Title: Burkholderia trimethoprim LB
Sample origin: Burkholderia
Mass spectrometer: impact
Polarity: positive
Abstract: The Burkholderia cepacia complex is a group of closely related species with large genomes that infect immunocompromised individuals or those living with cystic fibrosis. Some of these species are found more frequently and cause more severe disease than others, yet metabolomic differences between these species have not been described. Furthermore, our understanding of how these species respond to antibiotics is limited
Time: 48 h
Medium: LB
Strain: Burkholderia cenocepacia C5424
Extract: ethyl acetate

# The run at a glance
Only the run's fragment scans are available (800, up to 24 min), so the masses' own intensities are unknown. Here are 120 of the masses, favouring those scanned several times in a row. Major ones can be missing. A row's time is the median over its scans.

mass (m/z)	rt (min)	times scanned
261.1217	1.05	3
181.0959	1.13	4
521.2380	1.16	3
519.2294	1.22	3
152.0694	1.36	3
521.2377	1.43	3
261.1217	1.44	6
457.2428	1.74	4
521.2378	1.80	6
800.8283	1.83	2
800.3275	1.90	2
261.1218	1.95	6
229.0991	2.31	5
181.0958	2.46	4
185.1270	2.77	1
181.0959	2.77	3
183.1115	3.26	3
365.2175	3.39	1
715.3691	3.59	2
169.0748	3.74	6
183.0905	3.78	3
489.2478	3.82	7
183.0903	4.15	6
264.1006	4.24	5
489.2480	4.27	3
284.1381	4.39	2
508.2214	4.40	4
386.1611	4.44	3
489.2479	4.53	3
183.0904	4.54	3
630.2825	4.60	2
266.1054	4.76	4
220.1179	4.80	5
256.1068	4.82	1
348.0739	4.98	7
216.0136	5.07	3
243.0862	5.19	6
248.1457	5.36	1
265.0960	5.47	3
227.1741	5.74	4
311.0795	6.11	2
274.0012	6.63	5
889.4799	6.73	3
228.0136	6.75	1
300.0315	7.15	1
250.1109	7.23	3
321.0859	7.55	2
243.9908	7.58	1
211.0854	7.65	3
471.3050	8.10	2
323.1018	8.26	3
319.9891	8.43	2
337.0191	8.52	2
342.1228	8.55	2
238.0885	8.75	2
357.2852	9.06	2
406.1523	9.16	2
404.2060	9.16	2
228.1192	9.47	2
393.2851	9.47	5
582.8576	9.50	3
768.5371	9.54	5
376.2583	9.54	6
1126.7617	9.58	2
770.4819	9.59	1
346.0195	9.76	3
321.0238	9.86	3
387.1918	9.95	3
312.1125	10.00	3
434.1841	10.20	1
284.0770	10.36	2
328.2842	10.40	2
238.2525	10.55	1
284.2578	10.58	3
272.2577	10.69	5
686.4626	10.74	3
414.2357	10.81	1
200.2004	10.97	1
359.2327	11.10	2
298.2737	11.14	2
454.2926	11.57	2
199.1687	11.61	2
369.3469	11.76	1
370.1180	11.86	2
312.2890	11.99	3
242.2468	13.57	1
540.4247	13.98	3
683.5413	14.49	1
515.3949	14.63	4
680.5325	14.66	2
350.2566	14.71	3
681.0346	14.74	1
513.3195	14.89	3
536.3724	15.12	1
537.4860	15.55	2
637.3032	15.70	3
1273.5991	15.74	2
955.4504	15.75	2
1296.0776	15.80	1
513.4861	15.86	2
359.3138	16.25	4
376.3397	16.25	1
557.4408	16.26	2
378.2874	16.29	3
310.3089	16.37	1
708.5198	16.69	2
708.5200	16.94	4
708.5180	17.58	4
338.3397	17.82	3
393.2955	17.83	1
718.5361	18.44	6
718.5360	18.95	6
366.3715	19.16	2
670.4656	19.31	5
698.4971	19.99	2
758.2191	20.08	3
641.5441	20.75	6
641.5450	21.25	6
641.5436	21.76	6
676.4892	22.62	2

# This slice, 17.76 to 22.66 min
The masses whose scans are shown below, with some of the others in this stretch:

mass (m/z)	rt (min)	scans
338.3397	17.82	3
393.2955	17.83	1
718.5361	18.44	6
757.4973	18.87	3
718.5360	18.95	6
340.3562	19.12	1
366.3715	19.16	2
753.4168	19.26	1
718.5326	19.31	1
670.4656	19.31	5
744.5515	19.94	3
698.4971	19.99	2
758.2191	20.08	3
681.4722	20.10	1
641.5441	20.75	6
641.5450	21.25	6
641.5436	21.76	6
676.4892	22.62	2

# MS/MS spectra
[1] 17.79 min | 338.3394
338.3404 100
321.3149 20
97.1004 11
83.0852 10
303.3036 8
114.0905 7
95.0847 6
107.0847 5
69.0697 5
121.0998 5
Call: C22H43NO, [M+H]+: FA 22:1 amide or an isomer (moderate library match). The chain is known only by its carbons and double bonds.
Peak formulas, by exact mass: 69.0697 C5H9+; 83.0852 C6H11+; 95.0847 C7H11+; 97.1004 C7H13+; 107.0847 C8H11+; 114.0905 C6H12NO+; 121.0998 C9H13+; 303.3036 C22H39+ (loss of H2O + NH3); 321.3149 C22H41O+ (loss of NH3); 338.3404 C22H44NO+ (precursor)

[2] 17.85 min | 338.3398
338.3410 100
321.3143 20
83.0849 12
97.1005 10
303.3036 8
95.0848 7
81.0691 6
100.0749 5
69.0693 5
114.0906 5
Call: [M+H]+ of FA 22:1 amide, C22H43NO; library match, given at the level the spectrum supports. Double-bond position and branching are not determined.
Peak formulas, by exact mass: 81.0691 C6H9+; 83.0849 C6H11+; 95.0848 C7H11+; 97.1005 C7H13+; 100.0749 C5H10NO+; 114.0906 C6H12NO+; 303.3036 C22H39+ (loss of H2O + NH3); 321.3143 C22H41O+ (loss of NH3); 338.3410 C22H44NO+ (precursor)

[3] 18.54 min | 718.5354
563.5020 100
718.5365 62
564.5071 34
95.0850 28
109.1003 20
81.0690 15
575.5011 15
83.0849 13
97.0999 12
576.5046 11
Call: Ion formula C39H77NO8P+; adduct and structure open. Estimated probability 0.99. Likely class: Glycerophospholipids.
Peak formulas, by exact mass: 81.0690 C6H9+; 83.0849 C6H11+; 95.0850 C7H11+; 97.0999 C7H13+; 109.1003 C8H13+; 563.5020 C36H67O4+; 575.5011 C37H67O4+; 576.5046 C33H71NO4P+; 718.5365 C39H77NO8P+ (precursor)

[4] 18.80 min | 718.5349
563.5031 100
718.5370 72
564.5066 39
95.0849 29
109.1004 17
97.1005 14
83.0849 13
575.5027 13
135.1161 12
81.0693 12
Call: Ion formula C39H77NO8P+; adduct and structure open. Estimated probability 0.99.
Peak formulas, by exact mass: 81.0693 C6H9+; 83.0849 C6H11+; 95.0849 C7H11+; 97.1005 C7H13+; 109.1004 C8H13+; 135.1161 C10H15+; 563.5031 C36H67O4+; 575.5027 C37H67O4+; 718.5370 C39H77NO8P+ (precursor)

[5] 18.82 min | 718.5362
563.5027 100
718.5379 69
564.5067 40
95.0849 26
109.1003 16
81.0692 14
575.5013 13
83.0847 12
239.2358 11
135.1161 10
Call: Ion formula C39H77NO8P+; adduct and structure open. Estimated probability 0.99.
Peak formulas, by exact mass: 81.0692 C6H9+; 83.0847 C6H11+; 95.0849 C7H11+; 109.1003 C8H13+; 135.1161 C10H15+; 239.2358 C16H31O+; 563.5027 C36H67O4+; 575.5013 C37H67O4+; 718.5379 C39H77NO8P+ (precursor)

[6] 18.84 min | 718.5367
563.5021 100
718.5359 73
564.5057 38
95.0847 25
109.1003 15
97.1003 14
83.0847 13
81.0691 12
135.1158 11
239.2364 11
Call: Ion formula C39H77NO8P+; adduct and structure open. Estimated probability 0.99.
Peak formulas, by exact mass: 81.0691 C6H9+; 83.0847 C6H11+; 95.0847 C7H11+; 97.1003 C7H13+; 109.1003 C8H13+; 135.1158 C10H15+; 239.2364 C16H31O+; 563.5021 C36H67O4+; 718.5359 C39H77NO8P+ (precursor)

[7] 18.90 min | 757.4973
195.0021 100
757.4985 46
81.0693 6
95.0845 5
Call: Likely formula C39H75O10P ([M+Na]+, ion C39H75NaO10P+). Estimated probability 0.98.
Peak formulas, by exact mass: 81.0693 C6H9+; 95.0845 C7H11+; 195.0021 C3H9NaO6P+; 757.4985 C39H75NaO10P+ (precursor)

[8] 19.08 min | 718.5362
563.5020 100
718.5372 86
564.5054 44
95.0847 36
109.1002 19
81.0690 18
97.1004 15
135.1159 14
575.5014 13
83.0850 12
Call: Ion formula C39H77NO8P+; adduct and structure open. Estimated probability 0.99. Likely class: Glycerophospholipids.
Peak formulas, by exact mass: 81.0690 C6H9+; 83.0850 C6H11+; 95.0847 C7H11+; 97.1004 C7H13+; 109.1002 C8H13+; 135.1159 C10H15+; 563.5020 C36H67O4+; 575.5014 C37H67O4+; 718.5372 C39H77NO8P+ (precursor)

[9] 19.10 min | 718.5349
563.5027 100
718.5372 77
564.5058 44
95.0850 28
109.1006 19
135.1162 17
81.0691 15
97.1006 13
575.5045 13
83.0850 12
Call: Ion formula C39H77NO8P+; adduct and structure open. Estimated probability 0.99.
Peak formulas, by exact mass: 81.0691 C6H9+; 83.0850 C6H11+; 95.0850 C7H11+; 97.1006 C7H13+; 109.1006 C8H13+; 135.1162 C10H15+; 563.5027 C36H67O4+; 575.5045 C37H67O4+; 718.5372 C39H77NO8P+ (precursor)

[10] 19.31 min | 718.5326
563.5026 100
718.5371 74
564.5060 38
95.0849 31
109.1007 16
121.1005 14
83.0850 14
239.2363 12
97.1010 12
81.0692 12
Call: Ion formula C39H77NO8P+; adduct and structure open. Estimated probability 0.99.
Peak formulas, by exact mass: 81.0692 C6H9+; 83.0850 C6H11+; 95.0849 C7H11+; 97.1010 C7H13+; 109.1007 C8H13+; 121.1005 C9H13+; 239.2363 C16H31O+; 563.5026 C36H67O4+; 718.5371 C39H77NO8P+ (precursor)

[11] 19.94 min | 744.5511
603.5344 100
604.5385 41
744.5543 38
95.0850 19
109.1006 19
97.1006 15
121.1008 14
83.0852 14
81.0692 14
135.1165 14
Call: Fragments are those of a phosphatidylethanolamine. Mass fits PE 36:2, C41H78NO8P, as [M+H]+.
Peak formulas, by exact mass: 81.0692 C6H9+; 83.0852 C6H11+; 95.0850 C7H11+; 97.1006 C7H13+; 109.1006 C8H13+; 121.1008 C9H13+; 135.1165 C10H15+; 603.5344 C39H71O4+; 744.5543 C41H79NO8P+ (precursor)

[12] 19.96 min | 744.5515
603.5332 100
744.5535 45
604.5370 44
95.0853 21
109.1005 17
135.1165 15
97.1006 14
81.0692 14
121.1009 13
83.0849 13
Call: PE 36:2, C41H78NO8P, [M+H]+; phosphatidylethanolamine by its class-specific fragments. Only the total of carbons and double bonds is known.
Peak formulas, by exact mass: 81.0692 C6H9+; 83.0849 C6H11+; 95.0853 C7H11+; 97.1006 C7H13+; 109.1005 C8H13+; 121.1009 C9H13+; 135.1165 C10H15+; 603.5332 C39H71O4+; 744.5535 C41H79NO8P+ (precursor)

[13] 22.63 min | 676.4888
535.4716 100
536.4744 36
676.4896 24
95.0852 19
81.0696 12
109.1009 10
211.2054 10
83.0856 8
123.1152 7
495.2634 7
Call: Lipid: PE 31:1 (C36H70NO8P, [M+H]+). Sum composition; the individual chains are not resolved.
Peak formulas, by exact mass: 81.0696 C6H9+; 83.0856 C6H11+; 95.0852 C7H11+; 109.1009 C8H13+; 123.1152 C9H15+; 211.2054 C14H27O+; 535.4716 C34H63O4+; 676.4896 C36H71NO8P+ (precursor)

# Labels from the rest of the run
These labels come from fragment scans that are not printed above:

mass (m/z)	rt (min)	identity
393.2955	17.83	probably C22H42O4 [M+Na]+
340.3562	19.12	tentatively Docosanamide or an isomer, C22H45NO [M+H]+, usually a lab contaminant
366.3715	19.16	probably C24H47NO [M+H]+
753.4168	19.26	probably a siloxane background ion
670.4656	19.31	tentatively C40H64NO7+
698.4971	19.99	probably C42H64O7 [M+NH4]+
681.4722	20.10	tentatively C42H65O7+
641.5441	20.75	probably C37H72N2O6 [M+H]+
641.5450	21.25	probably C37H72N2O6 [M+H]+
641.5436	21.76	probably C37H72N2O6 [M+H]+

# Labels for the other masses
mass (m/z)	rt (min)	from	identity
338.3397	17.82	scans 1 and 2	putatively FA 22:1 amide, C22H43NO [M+H]+, usually a lab contaminant
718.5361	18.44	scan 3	C39H77NO8P+
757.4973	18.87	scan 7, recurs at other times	probably C39H75O10P [M+Na]+ (perhaps background, or a peak's tail)
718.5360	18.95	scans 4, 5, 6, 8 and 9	C39H77NO8P+
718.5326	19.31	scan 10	C39H77NO8P+
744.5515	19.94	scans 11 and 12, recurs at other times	PE 36:2, C41H78NO8P [M+H]+ (perhaps background, or a peak's tail)
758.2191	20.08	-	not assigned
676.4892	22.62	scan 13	PE 31:1, C36H70NO8P [M+H]+